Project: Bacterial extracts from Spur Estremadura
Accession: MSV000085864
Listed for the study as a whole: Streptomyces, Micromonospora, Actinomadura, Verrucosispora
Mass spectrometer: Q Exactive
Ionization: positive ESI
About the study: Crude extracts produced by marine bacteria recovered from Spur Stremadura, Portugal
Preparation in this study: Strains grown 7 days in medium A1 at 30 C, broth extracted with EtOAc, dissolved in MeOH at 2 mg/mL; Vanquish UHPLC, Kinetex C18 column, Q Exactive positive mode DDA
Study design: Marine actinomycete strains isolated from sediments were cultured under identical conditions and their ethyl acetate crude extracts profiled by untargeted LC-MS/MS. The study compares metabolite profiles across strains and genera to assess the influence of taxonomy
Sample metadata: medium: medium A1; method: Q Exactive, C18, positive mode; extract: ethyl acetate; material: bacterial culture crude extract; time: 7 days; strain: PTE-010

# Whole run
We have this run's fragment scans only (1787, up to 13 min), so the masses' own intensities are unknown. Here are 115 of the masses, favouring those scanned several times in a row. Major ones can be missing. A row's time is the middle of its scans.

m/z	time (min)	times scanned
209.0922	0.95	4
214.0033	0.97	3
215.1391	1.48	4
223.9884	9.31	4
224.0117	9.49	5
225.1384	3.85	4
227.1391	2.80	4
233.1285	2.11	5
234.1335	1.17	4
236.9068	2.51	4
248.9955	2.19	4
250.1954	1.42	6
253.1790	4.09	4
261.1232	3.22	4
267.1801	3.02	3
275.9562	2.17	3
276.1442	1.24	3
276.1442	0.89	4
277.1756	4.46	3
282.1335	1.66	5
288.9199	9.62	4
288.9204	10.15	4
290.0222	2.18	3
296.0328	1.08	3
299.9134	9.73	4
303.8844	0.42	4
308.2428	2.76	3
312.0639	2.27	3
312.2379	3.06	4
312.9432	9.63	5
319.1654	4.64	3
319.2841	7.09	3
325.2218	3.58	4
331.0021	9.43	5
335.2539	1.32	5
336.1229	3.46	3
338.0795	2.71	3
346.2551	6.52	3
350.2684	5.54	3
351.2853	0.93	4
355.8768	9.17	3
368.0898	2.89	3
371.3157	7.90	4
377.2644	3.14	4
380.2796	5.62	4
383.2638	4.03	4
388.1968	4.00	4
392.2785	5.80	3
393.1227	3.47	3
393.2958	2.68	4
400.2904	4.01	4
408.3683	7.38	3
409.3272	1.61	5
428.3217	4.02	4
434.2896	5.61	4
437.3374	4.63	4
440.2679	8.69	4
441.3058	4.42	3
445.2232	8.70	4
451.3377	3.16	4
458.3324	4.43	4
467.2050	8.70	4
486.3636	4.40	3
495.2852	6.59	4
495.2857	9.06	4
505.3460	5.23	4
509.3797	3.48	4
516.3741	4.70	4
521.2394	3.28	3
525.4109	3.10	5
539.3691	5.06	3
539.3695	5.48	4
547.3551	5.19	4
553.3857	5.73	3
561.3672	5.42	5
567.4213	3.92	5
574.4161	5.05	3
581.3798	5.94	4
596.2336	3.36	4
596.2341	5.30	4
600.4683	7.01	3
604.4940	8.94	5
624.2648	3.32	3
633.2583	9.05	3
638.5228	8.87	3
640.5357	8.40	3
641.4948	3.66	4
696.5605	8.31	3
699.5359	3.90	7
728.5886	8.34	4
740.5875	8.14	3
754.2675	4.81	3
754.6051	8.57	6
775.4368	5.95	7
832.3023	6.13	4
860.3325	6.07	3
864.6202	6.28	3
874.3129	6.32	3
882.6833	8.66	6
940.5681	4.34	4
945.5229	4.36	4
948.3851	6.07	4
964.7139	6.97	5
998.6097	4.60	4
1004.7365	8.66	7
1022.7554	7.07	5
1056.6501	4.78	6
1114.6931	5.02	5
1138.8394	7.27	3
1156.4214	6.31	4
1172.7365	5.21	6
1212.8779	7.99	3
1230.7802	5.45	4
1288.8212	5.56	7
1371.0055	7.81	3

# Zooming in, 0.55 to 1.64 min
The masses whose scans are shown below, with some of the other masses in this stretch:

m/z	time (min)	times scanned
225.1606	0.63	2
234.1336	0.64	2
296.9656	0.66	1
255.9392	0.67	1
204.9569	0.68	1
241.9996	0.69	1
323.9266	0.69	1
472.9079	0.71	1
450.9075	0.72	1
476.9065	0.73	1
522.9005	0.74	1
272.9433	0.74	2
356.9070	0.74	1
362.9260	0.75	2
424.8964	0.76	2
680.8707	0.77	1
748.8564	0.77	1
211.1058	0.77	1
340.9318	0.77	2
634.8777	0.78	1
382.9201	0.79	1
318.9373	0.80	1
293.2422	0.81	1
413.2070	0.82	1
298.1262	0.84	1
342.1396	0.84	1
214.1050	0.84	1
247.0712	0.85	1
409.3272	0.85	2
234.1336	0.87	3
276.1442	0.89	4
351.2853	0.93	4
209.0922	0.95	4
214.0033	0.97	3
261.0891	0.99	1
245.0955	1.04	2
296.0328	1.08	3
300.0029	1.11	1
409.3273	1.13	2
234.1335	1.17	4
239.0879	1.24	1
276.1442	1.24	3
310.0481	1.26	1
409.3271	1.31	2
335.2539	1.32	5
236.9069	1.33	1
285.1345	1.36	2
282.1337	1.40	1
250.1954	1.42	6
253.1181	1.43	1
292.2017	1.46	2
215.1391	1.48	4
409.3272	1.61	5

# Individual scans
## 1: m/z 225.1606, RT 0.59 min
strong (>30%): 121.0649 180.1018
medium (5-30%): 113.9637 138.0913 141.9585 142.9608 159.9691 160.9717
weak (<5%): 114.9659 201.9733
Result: Composition C12H21N2O2+; not identified further. Confidence 1.00. Likely class: Phenols.
Peak formulas, by exact mass:
  121.0649 C8H9O+
  138.0913 C8H12NO+ loss of C4H9NO
  180.1018 C10H14NO2+ loss of C2H7N

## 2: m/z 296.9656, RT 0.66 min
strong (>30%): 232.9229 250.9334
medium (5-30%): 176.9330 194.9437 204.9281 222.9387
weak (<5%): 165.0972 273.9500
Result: Likely inorganic or metal-containing ion. Confidence 0.80.

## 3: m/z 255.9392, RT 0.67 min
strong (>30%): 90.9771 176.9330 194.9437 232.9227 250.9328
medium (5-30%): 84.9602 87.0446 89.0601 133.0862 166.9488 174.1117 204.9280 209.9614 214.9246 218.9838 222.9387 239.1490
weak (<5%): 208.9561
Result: Likely inorganic or metal-containing ion. Confidence 0.80.

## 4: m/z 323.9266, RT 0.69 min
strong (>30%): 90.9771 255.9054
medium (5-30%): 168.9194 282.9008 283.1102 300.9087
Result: Likely inorganic or metal-containing ion. Confidence 0.80.

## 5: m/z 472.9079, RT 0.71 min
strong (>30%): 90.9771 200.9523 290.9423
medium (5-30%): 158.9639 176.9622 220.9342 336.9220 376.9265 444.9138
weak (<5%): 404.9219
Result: Likely inorganic or metal-containing ion. Confidence 0.80.

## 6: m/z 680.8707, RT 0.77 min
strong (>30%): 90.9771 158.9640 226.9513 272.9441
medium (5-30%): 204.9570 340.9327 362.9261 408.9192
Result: Likely inorganic or metal-containing ion. Confidence 0.80.

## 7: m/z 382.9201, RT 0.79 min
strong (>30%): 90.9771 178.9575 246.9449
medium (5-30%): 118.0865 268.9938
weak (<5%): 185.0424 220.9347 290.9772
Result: Likely inorganic or metal-containing ion. Confidence 0.80.

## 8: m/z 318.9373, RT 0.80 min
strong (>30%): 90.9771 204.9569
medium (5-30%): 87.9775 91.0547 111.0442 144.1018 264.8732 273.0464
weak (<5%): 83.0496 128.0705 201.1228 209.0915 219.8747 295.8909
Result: Likely inorganic or metal-containing ion. A better scan would help confirm this. Confidence 0.78.

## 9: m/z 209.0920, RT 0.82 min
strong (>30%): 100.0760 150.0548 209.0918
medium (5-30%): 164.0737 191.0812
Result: C10H13N2O3+; most likely C10H12N2O3 as [M+H]+. No structure assigned. Confidence 0.71.
Peak formulas, by exact mass:
  100.0760 C5H10NO+
  150.0548 C8H8NO2+ loss of C2H5NO
  191.0812 C10H11N2O2+ loss of H2O
  209.0918 precursor

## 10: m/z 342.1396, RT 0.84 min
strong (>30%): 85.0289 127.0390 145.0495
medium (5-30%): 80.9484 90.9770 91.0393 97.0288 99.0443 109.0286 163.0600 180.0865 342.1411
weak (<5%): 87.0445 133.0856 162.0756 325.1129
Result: C12H24NO10+; most likely C12H20O10 as [M+NH4]+. No structure assigned. Confidence 0.97.
Chance of each structure for C12H20O10 [M+NH4]+:
  bis-fructose 2',1:2,1'-dianhydride, OCC1OC2(COC3(CO2)OC(CO)C(O)C3O)C(O)C1O, p=11%
  OCC1OC(O)C(O)C(O)C1OC1OC2COC(C2O)C1O, p=10%
  OCC1OC2OCC3(OCC(O)C(O)C3O)OC2C(O)C1O, p=10%
  OCC1OC2OC3C(OC(CO)C(O)C3O)OC2C(O)C1O, p=10%
  OCC1OC2OCC3(OC(CO)C(O)C3O)OC2C(O)C1O, p=9%
  not listed, p=50%
Peak formulas, by exact mass:
  85.0289 C4H5O2+
  87.0445 C4H7O2+
  91.0393 C3H7O3+
  97.0288 C5H5O2+
  99.0443 C5H7O2+
  109.0286 C6H5O2+
  127.0390 C6H7O3+
  133.0856 C6H13O3+
  145.0495 C6H9O4+
  162.0756 C6H12NO4+
  163.0600 C6H11O5+
  180.0865 C6H14NO5+
  325.1129 C12H21O10+ loss of NH3
  342.1411 precursor

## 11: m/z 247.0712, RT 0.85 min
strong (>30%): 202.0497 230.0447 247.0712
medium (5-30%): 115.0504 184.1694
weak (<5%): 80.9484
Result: C12H11N2O4+; most likely C12H10N2O4 as [M+H]+. No structure assigned. Confidence 0.92.
Peak formulas, by exact mass:
  115.0504 C4H7N2O2+
  202.0497 C11H8NO3+ loss of CH3NO
  230.0447 C12H8NO4+ loss of NH3
  247.0712 precursor

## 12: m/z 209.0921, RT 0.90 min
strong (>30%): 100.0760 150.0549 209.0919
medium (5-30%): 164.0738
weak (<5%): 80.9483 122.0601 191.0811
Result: C10H13N2O3+; most likely C10H12N2O3 as [M+H]+. No structure assigned. Confidence 0.71.
Peak formulas, by exact mass:
  100.0760 C5H10NO+
  122.0601 C7H8NO+ loss of C3H5NO2
  150.0549 C8H8NO2+ loss of C2H5NO
  191.0811 C10H11N2O2+ loss of H2O
  209.0919 precursor

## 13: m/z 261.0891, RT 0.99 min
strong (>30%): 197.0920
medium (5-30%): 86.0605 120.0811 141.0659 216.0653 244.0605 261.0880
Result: C10H17N2O4S+; most likely C10H16N2O4S as [M+H]+. No structure assigned. Confidence 0.97. Likely class: Carboxylic acids and derivatives.
Peak formulas, by exact mass:
  86.0605 C4H8NO+
  120.0811 C8H10N+
  141.0659 C6H9N2O2+
  197.0920 C9H13N2O3+ loss of CH4OS
  261.0880 precursor

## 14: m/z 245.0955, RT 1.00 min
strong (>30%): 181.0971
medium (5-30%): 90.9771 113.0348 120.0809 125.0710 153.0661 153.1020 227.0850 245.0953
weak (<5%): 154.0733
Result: C10H17N2O3S+; most likely C10H16N2O3S as [M+H]+. No structure assigned. Confidence 0.98. Likely class: Carboxylic acids and derivatives.
Chance of each structure for C10H16N2O3S [M+H]+:
  Cyclo(L-Pro-OMet), C[S+]([O-])CCC1NC(=O)C2CCCN2C1=O, p=24%
  not listed, p=76%
Peak formulas, by exact mass:
  113.0348 C4H5N2O2+
  120.0809 C8H10N+
  125.0710 C6H9N2O+
  153.0661 C7H9N2O2+ loss of C3H8OS
  153.1020 C8H13N2O+ loss of C2H4O2S
  181.0971 C9H13N2O2+ loss of CH4OS
  227.0850 C10H15N2O2S+ loss of H2O
  245.0953 precursor

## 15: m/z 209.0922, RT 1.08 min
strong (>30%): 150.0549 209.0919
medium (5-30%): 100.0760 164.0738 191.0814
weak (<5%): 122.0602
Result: C10H13N2O3+; most likely C10H12N2O3 as [M+H]+. No structure assigned. Confidence 0.71.
Peak formulas, by exact mass:
  100.0760 C5H10NO+
  122.0602 C7H8NO+ loss of C3H5NO2
  150.0549 C8H8NO2+ loss of C2H5NO
  191.0814 C10H11N2O2+ loss of H2O
  209.0919 precursor

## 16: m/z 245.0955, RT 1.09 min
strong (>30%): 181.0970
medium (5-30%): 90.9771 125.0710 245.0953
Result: C10H17N2O3S+; most likely C10H16N2O3S as [M+H]+. No structure assigned. Confidence 0.99. Likely class: Carboxylic acids and derivatives.
Chance of each structure for C10H16N2O3S [M+H]+:
  Cyclo(L-Pro-OMet), C[S+]([O-])CCC1NC(=O)C2CCCN2C1=O, p=24%
  not listed, p=76%
Peak formulas, by exact mass:
  125.0710 C6H9N2O+
  181.0970 C9H13N2O2+ loss of CH4OS
  245.0953 precursor

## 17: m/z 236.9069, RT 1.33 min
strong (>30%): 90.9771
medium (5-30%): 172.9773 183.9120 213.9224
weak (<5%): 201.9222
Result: Likely inorganic or metal-containing ion. Confidence 0.80.

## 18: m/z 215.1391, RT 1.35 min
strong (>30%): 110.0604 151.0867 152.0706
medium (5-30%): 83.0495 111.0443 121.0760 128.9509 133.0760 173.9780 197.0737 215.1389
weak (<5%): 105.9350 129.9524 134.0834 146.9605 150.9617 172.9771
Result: Composition C10H19N2O3+; not identified further. Confidence 0.92.
Peak formulas, by exact mass:
  83.0495 C5H7O+
  110.0604 C6H8NO+
  111.0443 C6H7O2+
  121.0760 C7H9N2+
  133.0760 C8H9N2+
  151.0867 C8H11N2O+
  152.0706 C8H10NO2+
  215.1389 precursor

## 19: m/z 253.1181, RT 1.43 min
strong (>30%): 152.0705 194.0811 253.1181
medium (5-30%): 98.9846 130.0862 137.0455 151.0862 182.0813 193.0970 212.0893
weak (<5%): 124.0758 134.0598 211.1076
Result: C12H17N2O4+; most likely C12H16N2O4 as [M+H]+. No structure assigned. Confidence 0.94. Likely class: Pyridines and derivatives.
Chance of each structure for C12H16N2O4 [M+H]+:
  CC(=O)NCc1c(COC(C)=O)cnc(C)c1O (in silico), p=20%
  CC(=O)NCc1c(CO)cnc(C)c1OC(C)=O, p=3%
  not listed, p=77%
Peak formulas, by exact mass:
  124.0758 C7H10NO+
  130.0862 C6H12NO2+
  134.0598 C8H8NO+
  151.0862 C8H11N2O+
  152.0705 C8H10NO2+
  182.0813 C9H12NO3+ loss of C3H5NO
  193.0970 C10H13N2O2+ loss of C2H4O2
  194.0811 C10H12NO3+ loss of C2H5NO
  211.1076 C10H15N2O3+ loss of C2H2O
  253.1181 precursor

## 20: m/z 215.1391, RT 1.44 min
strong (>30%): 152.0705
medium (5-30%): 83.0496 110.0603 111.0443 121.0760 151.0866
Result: Composition C10H19N2O3+; not identified further. Confidence 0.99.
Peak formulas, by exact mass:
  83.0496 C5H7O+
  110.0603 C6H8NO+
  111.0443 C6H7O2+
  121.0760 C7H9N2+
  151.0866 C8H11N2O+
  152.0705 C8H10NO2+

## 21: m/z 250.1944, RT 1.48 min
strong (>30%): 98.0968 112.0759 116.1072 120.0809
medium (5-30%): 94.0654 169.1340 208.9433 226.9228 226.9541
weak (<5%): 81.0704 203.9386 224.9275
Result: Ranked ion formulas (unconfirmed): C11H28N3OS+ 0.26. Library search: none.

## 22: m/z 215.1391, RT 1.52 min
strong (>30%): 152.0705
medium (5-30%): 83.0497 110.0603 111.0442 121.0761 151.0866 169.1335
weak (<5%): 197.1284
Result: Composition C10H19N2O3+; not identified further. Confidence 0.99.
Peak formulas, by exact mass:
  83.0497 C5H7O+
  110.0603 C6H8NO+
  111.0442 C6H7O2+
  121.0761 C7H9N2+
  151.0866 C8H11N2O+
  152.0705 C8H10NO2+
  169.1335 C9H17N2O+ loss of CH2O2
  197.1284 C10H17N2O2+ loss of H2O

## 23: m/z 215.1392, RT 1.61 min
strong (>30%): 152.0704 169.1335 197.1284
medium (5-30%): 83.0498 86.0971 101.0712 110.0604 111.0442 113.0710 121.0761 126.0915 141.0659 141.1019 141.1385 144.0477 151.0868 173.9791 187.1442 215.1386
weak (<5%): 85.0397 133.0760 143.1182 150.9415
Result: C10H19N2O3+; most likely C10H18N2O3 as [M+H]+. No structure assigned. Confidence 0.96.
Chance of each structure for C10H18N2O3 [M+H]+:
  CC(C)CC1NC(=O)C(C(C)O)NC1=O, p=17%
  3-butan-2-yl-6-(1-hydroxyethyl)piperazine-2,5-dione, CCC(C)C1NC(=O)C(C(C)O)NC1=O (in silico), p=5%
  not listed, p=78%
Peak formulas, by exact mass:
  83.0498 C5H7O+
  85.0397 C3H5N2O+
  86.0971 C5H12N+
  101.0712 C4H9N2O+
  110.0604 C6H8NO+
  111.0442 C6H7O2+
  113.0710 C5H9N2O+
  121.0761 C7H9N2+
  126.0915 C7H12NO+ loss of C3H7NO2
  133.0760 C8H9N2+
  141.0659 C6H9N2O2+ loss of C4H10O
  141.1019 C7H13N2O+ loss of C3H6O2
  141.1385 C8H17N2+ loss of C2H2O3
  143.1182 C7H15N2O+ loss of C3H4O2
  151.0868 C8H11N2O+
  152.0704 C8H10NO2+
  169.1335 C9H17N2O+ loss of CH2O2
  187.1442 C9H19N2O2+ loss of CO
  197.1284 C10H17N2O2+ loss of H2O
  215.1386 precursor

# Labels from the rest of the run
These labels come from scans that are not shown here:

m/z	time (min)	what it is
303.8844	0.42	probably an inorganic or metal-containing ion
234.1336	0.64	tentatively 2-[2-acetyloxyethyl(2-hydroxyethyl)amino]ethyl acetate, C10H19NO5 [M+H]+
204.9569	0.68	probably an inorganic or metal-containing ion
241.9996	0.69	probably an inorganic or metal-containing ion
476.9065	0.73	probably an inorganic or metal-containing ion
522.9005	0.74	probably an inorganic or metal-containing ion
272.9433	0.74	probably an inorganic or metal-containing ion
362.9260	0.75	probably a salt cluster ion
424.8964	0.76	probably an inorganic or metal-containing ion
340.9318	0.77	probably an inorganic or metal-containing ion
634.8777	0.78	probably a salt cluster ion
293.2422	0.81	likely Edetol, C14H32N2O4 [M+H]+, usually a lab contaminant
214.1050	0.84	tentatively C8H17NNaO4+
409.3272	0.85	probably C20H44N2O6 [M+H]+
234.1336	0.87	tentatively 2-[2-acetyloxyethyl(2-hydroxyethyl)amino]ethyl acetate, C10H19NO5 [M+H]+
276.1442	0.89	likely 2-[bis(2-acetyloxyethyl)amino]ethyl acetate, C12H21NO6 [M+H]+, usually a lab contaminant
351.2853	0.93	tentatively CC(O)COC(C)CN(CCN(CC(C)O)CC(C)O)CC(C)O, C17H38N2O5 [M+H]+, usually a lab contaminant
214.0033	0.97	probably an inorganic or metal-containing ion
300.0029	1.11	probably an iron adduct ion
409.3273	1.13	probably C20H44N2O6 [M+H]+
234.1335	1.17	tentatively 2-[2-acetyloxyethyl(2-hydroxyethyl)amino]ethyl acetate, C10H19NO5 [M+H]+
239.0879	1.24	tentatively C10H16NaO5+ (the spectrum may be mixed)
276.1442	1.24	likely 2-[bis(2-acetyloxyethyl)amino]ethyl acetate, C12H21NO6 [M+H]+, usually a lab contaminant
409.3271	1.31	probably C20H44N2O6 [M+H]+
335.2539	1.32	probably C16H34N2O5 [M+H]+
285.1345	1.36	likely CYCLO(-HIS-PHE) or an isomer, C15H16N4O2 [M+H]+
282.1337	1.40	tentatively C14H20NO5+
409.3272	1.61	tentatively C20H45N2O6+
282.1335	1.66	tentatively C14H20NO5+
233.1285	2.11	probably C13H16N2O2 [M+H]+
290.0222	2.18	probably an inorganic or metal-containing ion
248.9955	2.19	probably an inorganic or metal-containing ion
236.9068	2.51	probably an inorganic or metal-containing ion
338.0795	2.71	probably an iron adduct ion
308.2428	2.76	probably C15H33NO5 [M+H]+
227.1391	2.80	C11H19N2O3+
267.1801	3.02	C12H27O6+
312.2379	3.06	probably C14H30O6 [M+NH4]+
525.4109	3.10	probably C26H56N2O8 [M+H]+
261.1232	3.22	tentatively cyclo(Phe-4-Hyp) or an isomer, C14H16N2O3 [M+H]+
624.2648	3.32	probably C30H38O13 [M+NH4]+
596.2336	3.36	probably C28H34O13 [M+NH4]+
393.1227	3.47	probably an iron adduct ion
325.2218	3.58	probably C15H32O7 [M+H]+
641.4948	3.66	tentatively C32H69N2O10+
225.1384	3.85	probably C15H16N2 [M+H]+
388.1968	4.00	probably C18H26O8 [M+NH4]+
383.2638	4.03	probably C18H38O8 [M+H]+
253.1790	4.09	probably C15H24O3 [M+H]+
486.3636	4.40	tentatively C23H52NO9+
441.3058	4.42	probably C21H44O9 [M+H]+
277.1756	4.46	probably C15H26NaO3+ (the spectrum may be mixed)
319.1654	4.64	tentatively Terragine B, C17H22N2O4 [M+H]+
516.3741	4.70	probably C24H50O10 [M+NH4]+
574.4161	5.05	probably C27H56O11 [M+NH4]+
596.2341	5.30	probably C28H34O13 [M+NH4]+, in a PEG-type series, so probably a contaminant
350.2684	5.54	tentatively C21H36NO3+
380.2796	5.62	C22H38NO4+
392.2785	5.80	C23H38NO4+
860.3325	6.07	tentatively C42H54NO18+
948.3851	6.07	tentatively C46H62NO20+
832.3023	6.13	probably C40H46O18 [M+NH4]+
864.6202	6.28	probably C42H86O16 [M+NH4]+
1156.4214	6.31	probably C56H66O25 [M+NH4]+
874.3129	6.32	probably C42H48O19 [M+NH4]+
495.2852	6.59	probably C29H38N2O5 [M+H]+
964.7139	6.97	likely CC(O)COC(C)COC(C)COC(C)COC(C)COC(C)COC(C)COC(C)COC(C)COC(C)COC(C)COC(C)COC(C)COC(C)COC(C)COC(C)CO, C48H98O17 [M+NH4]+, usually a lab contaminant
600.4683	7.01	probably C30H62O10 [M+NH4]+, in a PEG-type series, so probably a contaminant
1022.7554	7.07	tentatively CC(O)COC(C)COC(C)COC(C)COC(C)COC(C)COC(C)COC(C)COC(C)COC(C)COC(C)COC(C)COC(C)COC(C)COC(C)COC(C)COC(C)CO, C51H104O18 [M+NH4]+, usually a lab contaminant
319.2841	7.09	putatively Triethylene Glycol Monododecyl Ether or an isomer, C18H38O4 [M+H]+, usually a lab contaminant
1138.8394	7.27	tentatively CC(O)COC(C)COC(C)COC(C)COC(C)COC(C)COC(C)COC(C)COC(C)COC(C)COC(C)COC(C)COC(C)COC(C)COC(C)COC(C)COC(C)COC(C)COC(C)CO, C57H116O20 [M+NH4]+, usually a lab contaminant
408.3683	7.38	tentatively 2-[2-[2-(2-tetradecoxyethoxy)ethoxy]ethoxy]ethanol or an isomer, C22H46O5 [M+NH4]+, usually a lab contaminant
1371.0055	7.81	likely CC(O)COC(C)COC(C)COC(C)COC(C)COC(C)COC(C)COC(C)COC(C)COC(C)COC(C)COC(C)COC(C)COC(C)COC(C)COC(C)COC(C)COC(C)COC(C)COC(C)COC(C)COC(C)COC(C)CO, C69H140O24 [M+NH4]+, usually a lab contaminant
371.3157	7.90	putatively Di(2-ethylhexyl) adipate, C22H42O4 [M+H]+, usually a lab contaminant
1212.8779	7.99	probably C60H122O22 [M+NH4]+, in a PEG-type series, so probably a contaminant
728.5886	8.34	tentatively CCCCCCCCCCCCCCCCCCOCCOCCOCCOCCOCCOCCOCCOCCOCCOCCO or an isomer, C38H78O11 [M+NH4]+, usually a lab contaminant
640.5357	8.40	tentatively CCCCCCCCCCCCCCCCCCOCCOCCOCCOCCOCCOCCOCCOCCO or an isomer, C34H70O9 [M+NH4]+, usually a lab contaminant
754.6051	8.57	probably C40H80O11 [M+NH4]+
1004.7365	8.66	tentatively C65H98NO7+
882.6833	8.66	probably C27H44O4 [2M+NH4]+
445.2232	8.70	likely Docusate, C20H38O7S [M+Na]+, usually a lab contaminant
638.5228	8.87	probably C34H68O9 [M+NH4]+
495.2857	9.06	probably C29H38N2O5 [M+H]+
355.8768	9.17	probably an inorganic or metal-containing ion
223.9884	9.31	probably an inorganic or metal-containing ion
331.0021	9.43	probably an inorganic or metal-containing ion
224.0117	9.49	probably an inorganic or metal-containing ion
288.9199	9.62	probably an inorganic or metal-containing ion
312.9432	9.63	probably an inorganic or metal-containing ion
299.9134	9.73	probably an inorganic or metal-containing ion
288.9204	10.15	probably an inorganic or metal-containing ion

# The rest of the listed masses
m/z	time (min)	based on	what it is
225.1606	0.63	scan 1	C12H21N2O2+
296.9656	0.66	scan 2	probably an inorganic or metal-containing ion
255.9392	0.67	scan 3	probably an inorganic or metal-containing ion
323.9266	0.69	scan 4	probably an inorganic or metal-containing ion
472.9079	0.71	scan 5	probably an inorganic or metal-containing ion
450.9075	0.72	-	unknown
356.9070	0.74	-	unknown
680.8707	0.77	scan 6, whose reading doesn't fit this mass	unknown
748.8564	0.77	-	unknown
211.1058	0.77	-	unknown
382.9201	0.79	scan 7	probably an inorganic or metal-containing ion
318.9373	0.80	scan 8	probably an inorganic or metal-containing ion
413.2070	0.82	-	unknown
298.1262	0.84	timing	probably [M+Na]+ of the molecule that gives 276.1442 (likely 2-[bis(2-acetyloxyethyl)amino]ethyl acetate), usually a lab contaminant
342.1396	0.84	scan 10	probably C12H20O10 [M+NH4]+
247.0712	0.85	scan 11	probably C12H10N2O4 [M+H]+
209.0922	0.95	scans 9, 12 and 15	probably C10H12N2O3 [M+H]+
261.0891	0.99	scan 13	probably C10H16N2O4S [M+H]+
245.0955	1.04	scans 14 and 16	probably C10H16N2O3S [M+H]+
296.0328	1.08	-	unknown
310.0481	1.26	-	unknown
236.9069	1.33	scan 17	probably an inorganic or metal-containing ion
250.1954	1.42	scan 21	unknown
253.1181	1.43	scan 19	probably C12H16N2O4 [M+H]+
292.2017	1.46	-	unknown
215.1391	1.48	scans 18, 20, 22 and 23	probably C10H18N2O3 [M+H]+
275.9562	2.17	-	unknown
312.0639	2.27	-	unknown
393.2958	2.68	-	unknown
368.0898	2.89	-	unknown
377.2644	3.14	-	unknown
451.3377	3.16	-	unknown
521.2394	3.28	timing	probably [2M+H]+ of the molecule that gives 261.1232 (tentatively cyclo(Phe-4-Hyp) or an isomer)
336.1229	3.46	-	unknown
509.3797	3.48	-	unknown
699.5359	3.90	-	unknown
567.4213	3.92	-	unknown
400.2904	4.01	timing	probably [M+NH4]+ of the molecule that gives 383.2638 (C18H38O8)
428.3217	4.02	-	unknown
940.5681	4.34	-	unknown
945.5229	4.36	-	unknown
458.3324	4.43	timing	probably [M+NH4]+ of the molecule that gives 441.3058 (C21H44O9)
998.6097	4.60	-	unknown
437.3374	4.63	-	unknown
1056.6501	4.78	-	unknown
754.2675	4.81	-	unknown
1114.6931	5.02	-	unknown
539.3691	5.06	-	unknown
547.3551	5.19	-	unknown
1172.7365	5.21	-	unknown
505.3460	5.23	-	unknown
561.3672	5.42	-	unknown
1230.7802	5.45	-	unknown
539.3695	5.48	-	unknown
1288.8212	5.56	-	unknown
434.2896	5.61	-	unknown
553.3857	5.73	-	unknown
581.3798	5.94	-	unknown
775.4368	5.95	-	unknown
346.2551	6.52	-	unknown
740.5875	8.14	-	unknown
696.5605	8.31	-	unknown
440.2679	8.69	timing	probably [M+NH4]+ of the molecule that gives 445.2232 (likely Docusate), usually a lab contaminant
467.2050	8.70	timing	probably [M+2Na-H]+ of the molecule that gives 445.2232 (likely Docusate), usually a lab contaminant
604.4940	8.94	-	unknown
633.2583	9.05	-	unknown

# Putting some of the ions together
- At 0.89 min, 2 masses probably come from one molecule, likely 2-[bis(2-acetyloxyethyl)amino]ethyl acetate (C12H21NO6), usually a lab contaminant: 276.1442 [M+H]+ and 298.1262 [M+Na]+.
- At 3.22 min, 2 masses probably come from one molecule, tentatively cyclo(Phe-4-Hyp) or an isomer (C14H16N2O3): 261.1232 [M+H]+ and 521.2394 [2M+H]+.
- At 4.03 min, 2 masses probably come from one molecule, C18H38O8: 383.2638 [M+H]+ and 400.2904 [M+NH4]+.
- At 4.42 min, 2 masses probably come from one molecule, C21H44O9: 441.3058 [M+H]+ and 458.3324 [M+NH4]+.
- At 8.70 min, 3 masses probably come from one molecule, likely Docusate (C20H38O7S), usually a lab contaminant: 445.2232 [M+Na]+, 440.2679 [M+NH4]+ and 467.2050 [M+2Na-H]+.